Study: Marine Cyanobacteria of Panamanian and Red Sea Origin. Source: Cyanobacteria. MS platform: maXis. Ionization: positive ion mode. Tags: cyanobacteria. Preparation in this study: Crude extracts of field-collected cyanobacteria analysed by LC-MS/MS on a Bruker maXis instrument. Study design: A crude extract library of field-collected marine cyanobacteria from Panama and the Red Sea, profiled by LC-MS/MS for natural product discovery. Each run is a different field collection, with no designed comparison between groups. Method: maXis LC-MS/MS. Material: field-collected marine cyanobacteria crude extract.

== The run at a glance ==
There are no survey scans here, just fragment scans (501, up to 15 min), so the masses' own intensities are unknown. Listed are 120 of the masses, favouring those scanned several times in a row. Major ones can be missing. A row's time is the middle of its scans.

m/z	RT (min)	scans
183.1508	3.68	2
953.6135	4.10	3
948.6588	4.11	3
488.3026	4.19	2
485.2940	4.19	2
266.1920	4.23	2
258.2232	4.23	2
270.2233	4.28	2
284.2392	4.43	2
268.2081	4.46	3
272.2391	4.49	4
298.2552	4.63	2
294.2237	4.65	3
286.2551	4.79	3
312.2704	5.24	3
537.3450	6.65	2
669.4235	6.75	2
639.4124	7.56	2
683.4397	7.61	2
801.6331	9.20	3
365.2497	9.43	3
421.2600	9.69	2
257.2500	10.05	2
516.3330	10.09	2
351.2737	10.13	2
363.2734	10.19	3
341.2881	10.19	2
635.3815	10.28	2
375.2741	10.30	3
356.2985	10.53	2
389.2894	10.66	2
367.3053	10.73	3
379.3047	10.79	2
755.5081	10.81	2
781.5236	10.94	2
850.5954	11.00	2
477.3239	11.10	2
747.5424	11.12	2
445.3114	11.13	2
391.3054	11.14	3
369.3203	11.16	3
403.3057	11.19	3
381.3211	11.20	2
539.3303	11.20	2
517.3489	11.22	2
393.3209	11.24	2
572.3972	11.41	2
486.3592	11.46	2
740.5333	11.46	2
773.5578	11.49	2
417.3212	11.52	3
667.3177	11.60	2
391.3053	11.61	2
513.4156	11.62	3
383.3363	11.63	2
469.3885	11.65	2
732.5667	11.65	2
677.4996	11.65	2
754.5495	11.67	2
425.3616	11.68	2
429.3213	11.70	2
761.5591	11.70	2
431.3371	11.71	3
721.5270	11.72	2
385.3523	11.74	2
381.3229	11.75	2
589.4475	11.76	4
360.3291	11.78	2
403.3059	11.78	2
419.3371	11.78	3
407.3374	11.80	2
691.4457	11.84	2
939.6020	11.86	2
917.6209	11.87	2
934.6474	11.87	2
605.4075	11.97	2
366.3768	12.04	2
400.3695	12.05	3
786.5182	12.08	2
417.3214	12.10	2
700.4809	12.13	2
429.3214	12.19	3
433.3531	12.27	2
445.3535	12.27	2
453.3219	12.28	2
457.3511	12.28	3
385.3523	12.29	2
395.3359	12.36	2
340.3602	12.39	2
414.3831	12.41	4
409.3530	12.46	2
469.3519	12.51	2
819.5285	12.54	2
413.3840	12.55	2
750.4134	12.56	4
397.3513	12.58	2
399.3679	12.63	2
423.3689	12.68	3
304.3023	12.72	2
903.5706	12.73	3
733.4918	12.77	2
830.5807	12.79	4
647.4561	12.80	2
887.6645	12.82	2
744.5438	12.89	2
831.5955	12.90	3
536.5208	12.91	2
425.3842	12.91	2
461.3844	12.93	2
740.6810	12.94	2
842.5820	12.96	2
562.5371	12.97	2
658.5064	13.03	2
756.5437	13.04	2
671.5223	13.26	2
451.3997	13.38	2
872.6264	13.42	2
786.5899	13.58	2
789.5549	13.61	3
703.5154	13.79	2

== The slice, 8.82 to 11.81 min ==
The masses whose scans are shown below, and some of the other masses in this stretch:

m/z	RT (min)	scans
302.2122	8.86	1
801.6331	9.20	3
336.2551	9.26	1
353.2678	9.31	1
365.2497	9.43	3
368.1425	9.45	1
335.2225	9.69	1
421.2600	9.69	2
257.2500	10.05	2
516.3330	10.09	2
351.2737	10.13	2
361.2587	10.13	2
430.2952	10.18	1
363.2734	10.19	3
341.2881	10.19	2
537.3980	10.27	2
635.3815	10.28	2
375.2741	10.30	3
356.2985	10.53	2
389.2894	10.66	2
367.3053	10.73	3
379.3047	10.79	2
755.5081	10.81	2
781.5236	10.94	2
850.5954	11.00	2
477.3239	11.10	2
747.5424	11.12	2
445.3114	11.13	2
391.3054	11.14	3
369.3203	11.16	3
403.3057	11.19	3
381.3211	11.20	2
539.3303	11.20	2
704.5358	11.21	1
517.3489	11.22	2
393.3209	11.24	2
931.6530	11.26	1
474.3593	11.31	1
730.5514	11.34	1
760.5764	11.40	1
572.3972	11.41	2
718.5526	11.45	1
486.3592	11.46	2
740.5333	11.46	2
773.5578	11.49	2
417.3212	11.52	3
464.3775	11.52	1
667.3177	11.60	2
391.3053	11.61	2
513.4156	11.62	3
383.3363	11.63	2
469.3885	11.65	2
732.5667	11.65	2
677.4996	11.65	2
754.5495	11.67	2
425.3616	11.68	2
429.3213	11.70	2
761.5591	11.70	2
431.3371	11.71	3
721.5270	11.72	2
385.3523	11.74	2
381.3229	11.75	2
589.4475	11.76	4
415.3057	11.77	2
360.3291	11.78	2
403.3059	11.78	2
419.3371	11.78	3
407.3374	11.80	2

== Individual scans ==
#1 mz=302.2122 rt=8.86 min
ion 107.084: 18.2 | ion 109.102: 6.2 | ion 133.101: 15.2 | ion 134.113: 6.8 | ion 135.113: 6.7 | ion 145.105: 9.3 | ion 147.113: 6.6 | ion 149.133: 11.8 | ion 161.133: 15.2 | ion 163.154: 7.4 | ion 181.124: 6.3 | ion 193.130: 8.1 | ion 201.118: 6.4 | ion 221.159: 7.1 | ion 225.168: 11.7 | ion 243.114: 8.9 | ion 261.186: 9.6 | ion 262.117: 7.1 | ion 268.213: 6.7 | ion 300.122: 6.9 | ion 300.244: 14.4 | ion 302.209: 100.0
Best ion formula, uncertain: C19H28NO2+.

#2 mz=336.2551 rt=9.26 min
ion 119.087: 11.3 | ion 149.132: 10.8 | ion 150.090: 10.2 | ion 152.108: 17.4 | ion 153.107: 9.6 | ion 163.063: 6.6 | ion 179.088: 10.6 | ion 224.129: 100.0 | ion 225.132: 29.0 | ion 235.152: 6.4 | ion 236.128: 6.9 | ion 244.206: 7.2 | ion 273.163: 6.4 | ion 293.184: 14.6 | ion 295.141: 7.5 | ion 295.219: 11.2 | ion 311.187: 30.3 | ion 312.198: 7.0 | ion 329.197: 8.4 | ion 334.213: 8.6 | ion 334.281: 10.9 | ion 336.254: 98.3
Best ion formula, uncertain: C20H34NO3+. (p = 0.68).
Assigned peaks: m/z 336.254 precursor; m/z 244.206 C17H26N+ loss of C3H8O3; m/z 236.128 C13H18NO3+; m/z 224.129 C12H18NO3+; m/z 152.108 C9H14NO+; m/z 150.090 C9H12NO+; m/z 149.132 C11H17+; m/z 119.087 C9H11+

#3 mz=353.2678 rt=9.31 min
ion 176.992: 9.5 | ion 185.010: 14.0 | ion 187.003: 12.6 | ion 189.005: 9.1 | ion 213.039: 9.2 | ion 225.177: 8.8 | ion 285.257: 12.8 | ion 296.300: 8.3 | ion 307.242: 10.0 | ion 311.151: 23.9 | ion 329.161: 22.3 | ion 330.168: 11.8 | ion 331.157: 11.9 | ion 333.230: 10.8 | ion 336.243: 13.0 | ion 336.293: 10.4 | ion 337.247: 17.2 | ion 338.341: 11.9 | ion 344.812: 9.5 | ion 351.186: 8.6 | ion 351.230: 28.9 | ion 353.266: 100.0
The ion is C19H38NaO4+. This ion alone may not settle the call. Much of the strong signal is not assigned to this ion.

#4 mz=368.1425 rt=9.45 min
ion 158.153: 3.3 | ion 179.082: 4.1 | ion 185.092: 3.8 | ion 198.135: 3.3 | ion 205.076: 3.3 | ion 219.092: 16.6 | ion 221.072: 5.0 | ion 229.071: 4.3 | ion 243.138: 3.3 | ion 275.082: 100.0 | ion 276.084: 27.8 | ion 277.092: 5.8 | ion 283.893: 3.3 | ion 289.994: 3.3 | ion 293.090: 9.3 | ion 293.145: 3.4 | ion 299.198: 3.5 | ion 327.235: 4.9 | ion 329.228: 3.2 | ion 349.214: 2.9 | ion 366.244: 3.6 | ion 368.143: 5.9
Likely formula C23H17N3O2 ([M+H]+, ion C23H18N3O2+). (p = 0.75).
Assigned peaks: m/z 368.143 precursor; m/z 275.082 C17H11N2O2+ loss of C6H7N; m/z 221.072 C14H9N2O+; m/z 219.092 C15H11N2+; m/z 179.082 C9H11N2O2+
Chance of each structure for C23H17N3O2 [M+H]+: O=C(Nc1ccccc1)c1cc2ccccc2c(N=Nc2ccccc2)c1O (43%); 6-oxo-N,3,4-triphenyl-1H-pyridazine-5-carboxamide, O=C(Nc1ccccc1)c1c(-c2ccccc2)c(-c2ccccc2)n[nH]c1=O (4%); not listed (53%)

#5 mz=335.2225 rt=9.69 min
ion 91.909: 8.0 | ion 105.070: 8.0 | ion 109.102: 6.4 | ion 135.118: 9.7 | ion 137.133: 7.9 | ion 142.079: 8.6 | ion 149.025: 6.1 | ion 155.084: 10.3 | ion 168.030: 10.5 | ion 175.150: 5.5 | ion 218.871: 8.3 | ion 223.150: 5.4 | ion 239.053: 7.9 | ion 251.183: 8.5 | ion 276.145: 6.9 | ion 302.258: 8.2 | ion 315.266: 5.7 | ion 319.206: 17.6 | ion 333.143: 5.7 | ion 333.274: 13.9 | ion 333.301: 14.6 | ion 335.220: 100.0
Best ion formula, uncertain: C18H32NaO4+. This ion alone may not settle the call.

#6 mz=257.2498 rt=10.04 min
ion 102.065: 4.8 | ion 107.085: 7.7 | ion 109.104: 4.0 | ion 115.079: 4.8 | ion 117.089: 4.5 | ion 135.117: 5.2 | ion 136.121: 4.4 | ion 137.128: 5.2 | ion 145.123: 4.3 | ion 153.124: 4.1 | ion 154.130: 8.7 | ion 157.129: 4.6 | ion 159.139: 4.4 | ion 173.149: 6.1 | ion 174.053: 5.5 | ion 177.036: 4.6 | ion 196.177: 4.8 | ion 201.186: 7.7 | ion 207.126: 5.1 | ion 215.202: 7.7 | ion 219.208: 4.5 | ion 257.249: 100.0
The ion is C16H33O2+. This scan alone may not settle the call.

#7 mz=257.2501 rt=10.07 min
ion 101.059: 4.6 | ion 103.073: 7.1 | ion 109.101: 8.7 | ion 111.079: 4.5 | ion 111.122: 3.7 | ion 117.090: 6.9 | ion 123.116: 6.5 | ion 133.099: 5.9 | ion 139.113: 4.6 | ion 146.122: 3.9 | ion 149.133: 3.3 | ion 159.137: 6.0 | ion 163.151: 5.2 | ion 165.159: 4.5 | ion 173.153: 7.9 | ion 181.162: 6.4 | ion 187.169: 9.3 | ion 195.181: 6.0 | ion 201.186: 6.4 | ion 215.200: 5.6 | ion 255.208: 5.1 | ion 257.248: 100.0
Best ion formula, uncertain: C16H33O2+.

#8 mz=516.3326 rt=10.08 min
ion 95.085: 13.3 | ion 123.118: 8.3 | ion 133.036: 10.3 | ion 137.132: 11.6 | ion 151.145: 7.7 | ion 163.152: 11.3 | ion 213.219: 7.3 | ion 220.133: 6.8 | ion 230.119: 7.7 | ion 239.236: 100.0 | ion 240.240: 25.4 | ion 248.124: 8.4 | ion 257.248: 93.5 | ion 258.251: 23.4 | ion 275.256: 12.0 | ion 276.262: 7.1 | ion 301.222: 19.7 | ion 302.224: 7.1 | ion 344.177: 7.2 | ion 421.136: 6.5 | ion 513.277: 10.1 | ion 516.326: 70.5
Best ion formula, uncertain: C28H47NNaO6+. This scan alone may not settle the call. (p = 0.65).
Assigned peaks: m/z 516.326 precursor; m/z 275.256 C16H35O3+; m/z 257.248 C16H33O2+; m/z 248.124 C12H19NNaO3+; m/z 239.236 C16H31O+; m/z 230.119 C14H16NO2+; m/z 213.219 C14H29O+; m/z 123.118 C9H15+; m/z 95.085 C7H11+

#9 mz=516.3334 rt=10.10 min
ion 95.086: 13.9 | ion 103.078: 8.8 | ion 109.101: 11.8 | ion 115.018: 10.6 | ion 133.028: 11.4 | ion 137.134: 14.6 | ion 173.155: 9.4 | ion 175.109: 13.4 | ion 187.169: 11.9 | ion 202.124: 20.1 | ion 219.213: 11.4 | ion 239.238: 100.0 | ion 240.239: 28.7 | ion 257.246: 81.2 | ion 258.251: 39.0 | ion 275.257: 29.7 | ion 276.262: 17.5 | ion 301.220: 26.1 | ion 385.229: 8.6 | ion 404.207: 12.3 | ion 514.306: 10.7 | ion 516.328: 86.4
Best ion formula, uncertain: C28H47NNaO6+. This scan alone may not settle the call. (p = 0.53).
Assigned peaks: m/z 516.328 precursor; m/z 404.207 C20H31NNaO6+; m/z 275.257 C16H35O3+; m/z 257.246 C16H33O2+; m/z 239.238 C16H31O+; m/z 219.213 C16H27+; m/z 202.124 C13H16NO+; m/z 187.169 C11H23O2+; m/z 175.109 C10H16NaO+; m/z 173.155 C10H21O2+; m/z 137.134 C10H17+; m/z 133.028 C8H5O2+; m/z 109.101 C8H13+; m/z 95.086 C7H11+

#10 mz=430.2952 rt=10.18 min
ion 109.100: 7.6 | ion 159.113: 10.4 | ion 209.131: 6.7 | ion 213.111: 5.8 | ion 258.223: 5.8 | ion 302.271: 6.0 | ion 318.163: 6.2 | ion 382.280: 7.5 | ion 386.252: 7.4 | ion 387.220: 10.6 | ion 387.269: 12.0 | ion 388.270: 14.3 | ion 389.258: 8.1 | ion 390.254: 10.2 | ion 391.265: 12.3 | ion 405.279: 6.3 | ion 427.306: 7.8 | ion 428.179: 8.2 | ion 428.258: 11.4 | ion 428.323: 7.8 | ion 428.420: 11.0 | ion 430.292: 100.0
Best ion formula, uncertain: C24H41NNaO4+. This ion alone may not settle the call.

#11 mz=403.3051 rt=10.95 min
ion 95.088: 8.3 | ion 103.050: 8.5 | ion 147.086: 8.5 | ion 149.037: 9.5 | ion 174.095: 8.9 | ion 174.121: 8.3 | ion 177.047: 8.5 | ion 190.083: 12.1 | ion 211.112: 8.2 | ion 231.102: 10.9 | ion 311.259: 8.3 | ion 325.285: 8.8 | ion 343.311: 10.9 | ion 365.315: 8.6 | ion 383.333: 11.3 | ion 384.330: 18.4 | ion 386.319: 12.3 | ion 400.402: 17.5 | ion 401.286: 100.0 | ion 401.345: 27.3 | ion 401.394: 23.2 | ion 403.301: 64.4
Best ion formula, uncertain: C22H43O6+. Much of the strong signal is not assigned to this ion.

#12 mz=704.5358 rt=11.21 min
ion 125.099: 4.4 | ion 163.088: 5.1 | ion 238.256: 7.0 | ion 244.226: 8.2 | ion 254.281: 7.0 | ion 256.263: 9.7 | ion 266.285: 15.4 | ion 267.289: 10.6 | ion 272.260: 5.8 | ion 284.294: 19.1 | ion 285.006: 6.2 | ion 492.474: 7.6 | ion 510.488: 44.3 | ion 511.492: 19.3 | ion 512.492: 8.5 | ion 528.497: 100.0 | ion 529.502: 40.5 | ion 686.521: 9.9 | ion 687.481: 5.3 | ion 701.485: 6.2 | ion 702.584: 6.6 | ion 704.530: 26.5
Likely Alpha-Galactouronosylceramide II, CCCCCCCCCCCCCCCC(O)C(COC1OC(C(=O)O)C(O)C(O)C1O)NC(=O)C(O)CCCCCCCCCCCC or a close isomer (C38H73NO10, [M+H]+). (p = 0.70).
Assigned peaks: m/z 704.530 precursor; m/z 686.521 C38H72NO9+ loss of H2O; m/z 528.497 C32H66NO4+; m/z 510.488 C32H64NO3+; m/z 492.474 C32H62NO2+; m/z 284.294 C18H38NO+; m/z 272.260 C16H34NO2+; m/z 266.285 C18H36N+; m/z 256.263 C16H34NO+; m/z 244.226 C14H30NO2+

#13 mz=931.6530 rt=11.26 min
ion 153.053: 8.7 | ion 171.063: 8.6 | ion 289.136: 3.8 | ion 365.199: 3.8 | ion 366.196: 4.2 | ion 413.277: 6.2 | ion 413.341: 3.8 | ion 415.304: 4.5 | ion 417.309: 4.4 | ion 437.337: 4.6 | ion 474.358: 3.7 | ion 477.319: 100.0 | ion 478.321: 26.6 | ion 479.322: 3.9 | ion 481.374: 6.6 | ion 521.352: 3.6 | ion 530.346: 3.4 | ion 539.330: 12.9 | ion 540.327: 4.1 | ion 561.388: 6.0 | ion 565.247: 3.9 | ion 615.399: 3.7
Best ion formula, uncertain: C52H92NaO12+. (p = 0.66).
Assigned peaks: m/z 539.330 C31H48NaO6+; m/z 481.374 C25H53O8+; m/z 417.309 C28H42NaO+; m/z 171.063 C6H12NaO4+

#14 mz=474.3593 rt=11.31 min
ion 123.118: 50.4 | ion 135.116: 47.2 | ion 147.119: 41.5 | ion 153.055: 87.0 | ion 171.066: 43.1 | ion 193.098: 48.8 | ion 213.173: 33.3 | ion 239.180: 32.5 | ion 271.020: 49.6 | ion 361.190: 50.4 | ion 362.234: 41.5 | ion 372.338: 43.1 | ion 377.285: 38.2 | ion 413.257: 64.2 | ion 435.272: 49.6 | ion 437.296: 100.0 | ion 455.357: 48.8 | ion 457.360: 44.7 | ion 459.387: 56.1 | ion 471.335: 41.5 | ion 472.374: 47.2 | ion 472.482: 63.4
Best ion formula, uncertain: C29H48NO4+. This scan alone may not settle the call.

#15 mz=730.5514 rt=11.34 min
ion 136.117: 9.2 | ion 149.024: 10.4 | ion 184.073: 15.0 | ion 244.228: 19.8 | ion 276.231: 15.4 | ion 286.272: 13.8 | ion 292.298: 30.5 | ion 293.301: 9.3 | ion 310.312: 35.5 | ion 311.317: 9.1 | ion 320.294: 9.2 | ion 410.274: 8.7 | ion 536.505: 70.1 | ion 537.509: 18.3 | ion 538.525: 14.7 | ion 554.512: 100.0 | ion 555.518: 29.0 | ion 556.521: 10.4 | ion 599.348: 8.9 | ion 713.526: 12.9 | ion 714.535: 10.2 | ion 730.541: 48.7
Tentatively CCCCCCC=CCCCCCCCCCC(O)C(COC1OC(C(=O)O)C(O)C(O)C1O)NC(=O)C(O)CCCCCCCCCCCC or a related isomer (C40H75NO10, [M+H]+). (p = 0.62). Class: Sphingolipids.
Assigned peaks: m/z 730.541 precursor; m/z 713.526 C40H73O10+ loss of NH3; m/z 554.512 C34H68NO4+; m/z 538.525 C34H68NO3+; m/z 536.505 C34H66NO3+; m/z 410.274 C19H40NO8+; m/z 320.294 C21H38NO+; m/z 310.312 C20H40NO+; m/z 292.298 C20H38N+; m/z 286.272 C17H36NO2+; m/z 276.231 C18H30NO+; m/z 244.228 C14H30NO2+; m/z 149.024 C8H5O3+

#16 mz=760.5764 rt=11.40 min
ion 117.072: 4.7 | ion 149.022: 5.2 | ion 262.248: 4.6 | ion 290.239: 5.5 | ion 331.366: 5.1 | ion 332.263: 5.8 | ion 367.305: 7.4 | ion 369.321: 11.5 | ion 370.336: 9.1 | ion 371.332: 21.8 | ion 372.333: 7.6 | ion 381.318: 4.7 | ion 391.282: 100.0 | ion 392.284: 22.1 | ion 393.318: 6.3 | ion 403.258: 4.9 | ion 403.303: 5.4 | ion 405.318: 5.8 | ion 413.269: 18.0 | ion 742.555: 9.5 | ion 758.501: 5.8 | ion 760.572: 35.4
Best ion formula, uncertain: C44H80NaO8+. The selected precursor is its M+1 isotope peak. (p = 0.63)

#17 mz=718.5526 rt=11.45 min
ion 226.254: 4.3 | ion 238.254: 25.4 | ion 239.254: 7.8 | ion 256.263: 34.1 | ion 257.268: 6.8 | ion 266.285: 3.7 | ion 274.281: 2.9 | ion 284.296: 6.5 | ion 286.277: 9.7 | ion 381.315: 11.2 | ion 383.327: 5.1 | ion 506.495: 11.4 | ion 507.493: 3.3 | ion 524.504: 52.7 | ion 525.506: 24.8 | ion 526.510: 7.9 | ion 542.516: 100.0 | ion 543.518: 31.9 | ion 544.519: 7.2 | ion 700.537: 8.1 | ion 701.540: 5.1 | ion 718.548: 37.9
Tentatively CCCCCCCCCCCCCCCC(O)C(COC1OC(C(=O)O)C(O)C(O)C1O)NC(=O)C(O)CCCCCCCCCCCCC or a related isomer (C39H75NO10, [M+H]+). This scan alone may not settle the call. (p = 0.59).
Assigned peaks: m/z 718.548 precursor; m/z 700.537 C39H74NO9+ loss of H2O; m/z 542.516 C33H68NO4+; m/z 524.504 C33H66NO3+; m/z 506.495 C33H64NO2+; m/z 383.327 C27H43O+; m/z 381.315 C27H41O+; m/z 286.277 C17H36NO2+; m/z 284.296 C18H38NO+; m/z 256.263 C16H34NO+; m/z 238.254 C16H32N+; m/z 226.254 C15H32N+

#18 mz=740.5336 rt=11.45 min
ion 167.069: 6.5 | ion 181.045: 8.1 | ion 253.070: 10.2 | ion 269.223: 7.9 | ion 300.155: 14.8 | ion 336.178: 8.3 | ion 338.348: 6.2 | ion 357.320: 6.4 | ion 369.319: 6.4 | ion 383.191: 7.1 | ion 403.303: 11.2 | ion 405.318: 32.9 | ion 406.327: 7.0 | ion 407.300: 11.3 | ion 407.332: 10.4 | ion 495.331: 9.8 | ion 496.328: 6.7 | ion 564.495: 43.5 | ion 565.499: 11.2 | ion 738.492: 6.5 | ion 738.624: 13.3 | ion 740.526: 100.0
Comes out with scan 17, and the two masses fit one molecule, C39H75NO10, as [M+H]+ there and [M+Na]+ here. The ion is then C39H75NNaO10+.
Assigned peaks: m/z 740.526 precursor; m/z 564.495 C33H67NNaO4+; m/z 496.328 C25H47NNaO7+; m/z 495.331 C26H48NaO7+; m/z 407.332 C22H47O6+; m/z 407.300 C21H43O7+; m/z 383.191 C16H31O10+; m/z 369.319 C26H41O+; m/z 181.045 C7H10NaO4+

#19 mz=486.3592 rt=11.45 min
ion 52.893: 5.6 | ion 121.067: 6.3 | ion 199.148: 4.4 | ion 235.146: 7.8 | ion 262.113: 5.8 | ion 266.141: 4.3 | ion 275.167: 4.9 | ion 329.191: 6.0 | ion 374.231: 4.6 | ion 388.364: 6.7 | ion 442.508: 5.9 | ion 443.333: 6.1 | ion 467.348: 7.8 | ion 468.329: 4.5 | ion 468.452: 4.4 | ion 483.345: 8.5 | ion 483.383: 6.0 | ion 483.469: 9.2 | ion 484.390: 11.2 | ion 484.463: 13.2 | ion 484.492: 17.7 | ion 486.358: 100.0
Best ion formula, uncertain: C28H49NNaO4+. This ion alone may not settle the call.

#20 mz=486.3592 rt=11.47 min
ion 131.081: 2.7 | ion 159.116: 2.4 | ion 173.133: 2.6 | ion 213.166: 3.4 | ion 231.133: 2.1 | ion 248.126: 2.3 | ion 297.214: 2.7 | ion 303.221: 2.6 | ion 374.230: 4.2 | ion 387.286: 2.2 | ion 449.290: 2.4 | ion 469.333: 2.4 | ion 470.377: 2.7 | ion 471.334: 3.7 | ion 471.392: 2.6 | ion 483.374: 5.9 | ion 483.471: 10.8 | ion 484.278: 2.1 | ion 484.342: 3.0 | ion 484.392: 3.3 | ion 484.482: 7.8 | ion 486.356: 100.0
Best ion formula, uncertain: C28H49NNaO4+. This ion alone may not settle the call.

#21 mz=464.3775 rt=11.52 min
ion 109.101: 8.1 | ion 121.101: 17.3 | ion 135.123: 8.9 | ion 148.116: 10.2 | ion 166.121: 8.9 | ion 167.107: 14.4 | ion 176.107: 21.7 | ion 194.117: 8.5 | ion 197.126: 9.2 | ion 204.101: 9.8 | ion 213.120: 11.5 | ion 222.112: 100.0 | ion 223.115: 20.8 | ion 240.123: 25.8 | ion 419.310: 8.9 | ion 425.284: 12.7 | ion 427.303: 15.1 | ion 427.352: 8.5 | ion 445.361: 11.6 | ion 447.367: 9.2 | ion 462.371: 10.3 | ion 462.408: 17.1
Best ion formula, uncertain: C28H50NO4+. (p = 0.85). Class: Fatty Acyls. This scan alone may not settle the call.
Assigned peaks: m/z 240.123 C12H18NO4+; m/z 222.112 C12H16NO3+; m/z 204.101 C12H14NO2+; m/z 194.117 C11H16NO2+; m/z 176.107 C11H14NO+; m/z 167.107 C10H15O2+; m/z 166.121 C10H16NO+; m/z 121.101 C9H13+; m/z 109.101 C8H13+

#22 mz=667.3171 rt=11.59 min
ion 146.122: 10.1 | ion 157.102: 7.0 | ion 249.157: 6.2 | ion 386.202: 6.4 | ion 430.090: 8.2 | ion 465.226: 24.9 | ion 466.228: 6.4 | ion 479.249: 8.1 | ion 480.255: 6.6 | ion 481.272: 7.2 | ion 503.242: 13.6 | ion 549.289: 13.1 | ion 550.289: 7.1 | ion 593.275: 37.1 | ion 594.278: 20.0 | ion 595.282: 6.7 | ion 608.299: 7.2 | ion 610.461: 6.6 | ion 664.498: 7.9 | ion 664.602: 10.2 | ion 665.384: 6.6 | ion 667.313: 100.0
Likely formula C38H42N4O7 ([M+H]+, ion C38H43N4O7+). This scan alone may not settle the call. (p = 0.80).
Assigned peaks: m/z 667.313 precursor; m/z 593.275 C35H37N4O5+ loss of C3H6O2; m/z 430.090 C24H16NO7+; m/z 157.102 C12H13+
Chance of each structure for C38H42N4O7 [M+H]+: COC(=O)CCC1=C(C)c2cc3[nH]c(cc4nc(cc5[nH]c(cc1n2)c(C)c5CCC(=O)OC)C(CCC(=O)OC)=C4C)c(C)c3C(C)=O (18%); C=Cc1c2[nH]c(c1C)C=C1N=C(C(=C(O)C(=O)OC)C3=NC(=CC4=NC(=C2)C(C)=C4CC)C(C)=C3C(=O)OC)C(CCC(=O)OCC)C1C (4%); CCC1=C(C)C2=NC1=CC1=C(C)C3=C(O)C(C)(C(=O)OC)C(=C4NC(=CC5=NC(=C2)C(CC(=O)OC)=C5C)C(C)C4CCC(=O)OC)C3=N1 (3%); not listed (75%)

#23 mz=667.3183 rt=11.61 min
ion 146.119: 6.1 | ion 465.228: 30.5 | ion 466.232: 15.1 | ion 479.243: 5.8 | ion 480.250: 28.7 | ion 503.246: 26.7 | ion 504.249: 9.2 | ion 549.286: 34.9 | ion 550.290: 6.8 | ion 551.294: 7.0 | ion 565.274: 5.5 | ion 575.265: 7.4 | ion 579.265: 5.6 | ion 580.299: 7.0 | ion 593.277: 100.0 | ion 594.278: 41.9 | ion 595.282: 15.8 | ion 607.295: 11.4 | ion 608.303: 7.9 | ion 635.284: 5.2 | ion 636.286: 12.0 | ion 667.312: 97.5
Likely formula C38H42N4O7 ([M+H]+, ion C38H43N4O7+). (p = 0.84). Class: Tetrapyrroles and derivatives.
Assigned peaks: m/z 667.312 precursor; m/z 635.284 C37H39N4O6+ loss of CH4O; m/z 607.295 C36H39N4O5+ loss of C2H4O2; m/z 593.277 C35H37N4O5+ loss of C3H6O2; m/z 579.265 C34H35N4O5+ loss of C4H8O2; m/z 575.265 C35H35N4O4+ loss of C3H8O3; m/z 565.274 C35H37N2O5+; m/z 551.294 C35H39N2O4+; m/z 146.119 C7H16NO2+
Chance of each structure for C38H42N4O7 [M+H]+: COC(=O)CCC1=C(C)c2cc3[nH]c(cc4nc(cc5[nH]c(cc1n2)c(C)c5CCC(=O)OC)C(CCC(=O)OC)=C4C)c(C)c3C(C)=O (23%); C=Cc1c2[nH]c(c1C)C=C1N=C(C(=C(O)C(=O)OC)C3=NC(=CC4=NC(=C2)C(C)=C4CC)C(C)=C3C(=O)OC)C(CCC(=O)OCC)C1C (5%); CCC1=C(C)C2=NC1=CC1=C(C)C3=C(O)C(C)(C(=O)OC)C(=C4NC(=CC5=NC(=C2)C(CC(=O)OC)=C5C)C(C)C4CCC(=O)OC)C3=N1 (4%); not listed (68%)

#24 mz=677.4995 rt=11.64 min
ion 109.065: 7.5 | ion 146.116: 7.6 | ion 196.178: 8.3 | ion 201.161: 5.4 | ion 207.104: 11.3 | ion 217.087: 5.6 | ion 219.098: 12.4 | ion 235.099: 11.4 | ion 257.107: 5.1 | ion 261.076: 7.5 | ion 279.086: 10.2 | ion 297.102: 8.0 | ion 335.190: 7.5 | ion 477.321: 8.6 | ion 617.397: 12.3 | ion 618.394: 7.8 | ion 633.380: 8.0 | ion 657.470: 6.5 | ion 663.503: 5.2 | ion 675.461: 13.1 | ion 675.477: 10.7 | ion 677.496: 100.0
The ion is C38H70NaO8+. This ion alone may not settle the call.

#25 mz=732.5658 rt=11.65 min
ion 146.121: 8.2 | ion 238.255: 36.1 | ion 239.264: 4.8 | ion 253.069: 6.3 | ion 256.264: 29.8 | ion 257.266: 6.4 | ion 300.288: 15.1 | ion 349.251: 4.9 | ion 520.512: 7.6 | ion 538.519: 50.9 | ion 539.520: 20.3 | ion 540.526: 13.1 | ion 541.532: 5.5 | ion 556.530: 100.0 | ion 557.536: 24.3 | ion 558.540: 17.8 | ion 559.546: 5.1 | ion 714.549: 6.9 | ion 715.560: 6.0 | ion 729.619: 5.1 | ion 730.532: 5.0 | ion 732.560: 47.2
Best ion formula, uncertain: C40H78NO10+. This scan alone may not settle the call. (p = 0.52).
Assigned peaks: m/z 732.560 precursor; m/z 714.549 C40H76NO9+ loss of H2O; m/z 558.540 C34H72NO4+; m/z 556.530 C34H70NO4+; m/z 538.519 C34H68NO3+; m/z 520.512 C34H66NO2+; m/z 349.251 C25H33O+; m/z 300.288 C18H38NO2+; m/z 256.264 C16H34NO+; m/z 253.069 C12H13O6+; m/z 238.255 C16H32N+
Chance of each structure for C40H77NO10 [M+H]+: CCCCCCCCCCCCCCCC(O)C(COC1OC(C(=O)O)C(O)C(O)C1O)NC(=O)C(O)CCCCCCCCCCCCCC (in silico) (10%); not listed (90%)

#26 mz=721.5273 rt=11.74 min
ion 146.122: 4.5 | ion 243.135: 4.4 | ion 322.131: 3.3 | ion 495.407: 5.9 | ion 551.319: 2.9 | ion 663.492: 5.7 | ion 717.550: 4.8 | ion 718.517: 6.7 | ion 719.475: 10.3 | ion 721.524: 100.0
Best ion formula, uncertain: C40H74NaO9+. This ion alone may not settle the call.

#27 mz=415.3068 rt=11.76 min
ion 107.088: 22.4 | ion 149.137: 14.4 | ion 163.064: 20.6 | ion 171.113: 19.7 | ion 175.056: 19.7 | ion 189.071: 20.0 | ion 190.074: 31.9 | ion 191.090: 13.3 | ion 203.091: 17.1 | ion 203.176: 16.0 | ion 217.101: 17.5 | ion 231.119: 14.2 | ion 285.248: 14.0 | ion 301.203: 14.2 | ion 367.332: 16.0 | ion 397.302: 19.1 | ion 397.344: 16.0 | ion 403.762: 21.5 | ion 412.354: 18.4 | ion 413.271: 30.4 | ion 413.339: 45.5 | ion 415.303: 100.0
Best ion formula, uncertain: C24H39N4O2+. (p = 0.56).
Assigned peaks: m/z 415.303 precursor; m/z 301.203 C17H25N4O+; m/z 217.101 C17H13+; m/z 203.176 C10H23N2O2+; m/z 203.091 C10H11N4O+; m/z 189.071 C15H9+; m/z 171.113 C8H15N2O2+
Chance of each structure for C24H38N4O2 [M+H]+: Cc1nnn(CC(=O)C2CCC3C4CCC5CC(C)(O)CCC5(C)C4CCC23C)n1 (39%); not listed (61%)

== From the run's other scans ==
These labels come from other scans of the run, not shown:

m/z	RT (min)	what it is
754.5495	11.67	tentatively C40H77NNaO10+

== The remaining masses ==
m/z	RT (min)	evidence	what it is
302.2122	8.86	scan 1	tentatively C19H28NO2+
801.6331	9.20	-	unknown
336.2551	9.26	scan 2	tentatively C20H34NO3+
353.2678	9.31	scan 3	probably C19H38NaO4+ (the spectrum may be mixed)
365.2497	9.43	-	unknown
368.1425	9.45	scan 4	probably C23H17N3O2 [M+H]+
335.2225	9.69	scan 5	tentatively C18H32NaO4+
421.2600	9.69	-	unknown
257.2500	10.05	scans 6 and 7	probably C16H33O2+
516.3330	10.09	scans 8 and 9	tentatively C28H47NNaO6+
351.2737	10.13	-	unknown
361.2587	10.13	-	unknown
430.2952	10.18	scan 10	tentatively C24H41NNaO4+
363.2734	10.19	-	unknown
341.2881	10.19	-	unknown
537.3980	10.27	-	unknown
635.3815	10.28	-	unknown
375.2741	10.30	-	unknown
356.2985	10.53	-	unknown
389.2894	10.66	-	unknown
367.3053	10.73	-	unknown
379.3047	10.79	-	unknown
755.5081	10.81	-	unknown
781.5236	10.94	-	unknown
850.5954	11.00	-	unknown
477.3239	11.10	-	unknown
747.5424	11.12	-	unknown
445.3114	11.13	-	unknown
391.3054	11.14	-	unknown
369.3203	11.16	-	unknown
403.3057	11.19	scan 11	tentatively C22H43O6+ (the spectrum may be mixed)
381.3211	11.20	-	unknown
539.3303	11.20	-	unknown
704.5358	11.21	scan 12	likely Alpha-Galactouronosylceramide II or an isomer, C38H73NO10 [M+H]+
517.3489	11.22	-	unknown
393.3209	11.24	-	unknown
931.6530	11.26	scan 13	tentatively C52H92NaO12+
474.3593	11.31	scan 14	tentatively C29H48NO4+
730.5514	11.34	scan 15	tentatively CCCCCCC=CCCCCCCCCCC(O)C(COC1OC(C(=O)O)C(O)C(O)C1O)NC(=O)C(O)CCCCCCCCCCCC or an isomer, C40H75NO10 [M+H]+
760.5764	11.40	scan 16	perhaps an isotope peak of C44H80NaO8+
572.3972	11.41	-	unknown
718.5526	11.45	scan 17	tentatively CCCCCCCCCCCCCCCC(O)C(COC1OC(C(=O)O)C(O)C(O)C1O)NC(=O)C(O)CCCCCCCCCCCCC or an isomer, C39H75NO10 [M+H]+
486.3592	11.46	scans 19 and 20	tentatively C28H49NNaO4+
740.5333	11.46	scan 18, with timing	probably [M+Na]+ of the molecule that gives 718.5526 (C39H75NO10)
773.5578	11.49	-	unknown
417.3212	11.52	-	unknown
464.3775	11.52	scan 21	tentatively C28H50NO4+
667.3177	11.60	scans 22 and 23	probably C38H42N4O7 [M+H]+
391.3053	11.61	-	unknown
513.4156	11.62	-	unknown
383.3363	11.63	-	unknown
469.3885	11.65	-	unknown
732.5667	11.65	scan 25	tentatively C40H78NO10+
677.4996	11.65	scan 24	probably C38H70NaO8+, in a PEG-type series, so probably a contaminant
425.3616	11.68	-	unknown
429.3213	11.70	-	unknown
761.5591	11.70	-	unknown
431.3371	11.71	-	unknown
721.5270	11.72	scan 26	tentatively C40H74NaO9+, in a PEG-type series, so probably a contaminant
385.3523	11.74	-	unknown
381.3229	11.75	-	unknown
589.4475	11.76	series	probably a PEG-type polymer or detergent, in a series 44.026 Da apart in neutral mass
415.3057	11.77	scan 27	tentatively C24H39N4O2+
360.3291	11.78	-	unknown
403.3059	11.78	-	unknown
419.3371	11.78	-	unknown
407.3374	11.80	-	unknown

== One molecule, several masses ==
- At 11.45 min, 2 masses probably come from one molecule, tentatively CCCCCCCCCCCCCCCC(O)C(COC1OC(C(=O)O)C(O)C(O)C1O)NC(=O)C(O)CCCCCCCCCCCCC or an isomer (C39H75NO10): 718.5526 [M+H]+ and 740.5333 [M+Na]+.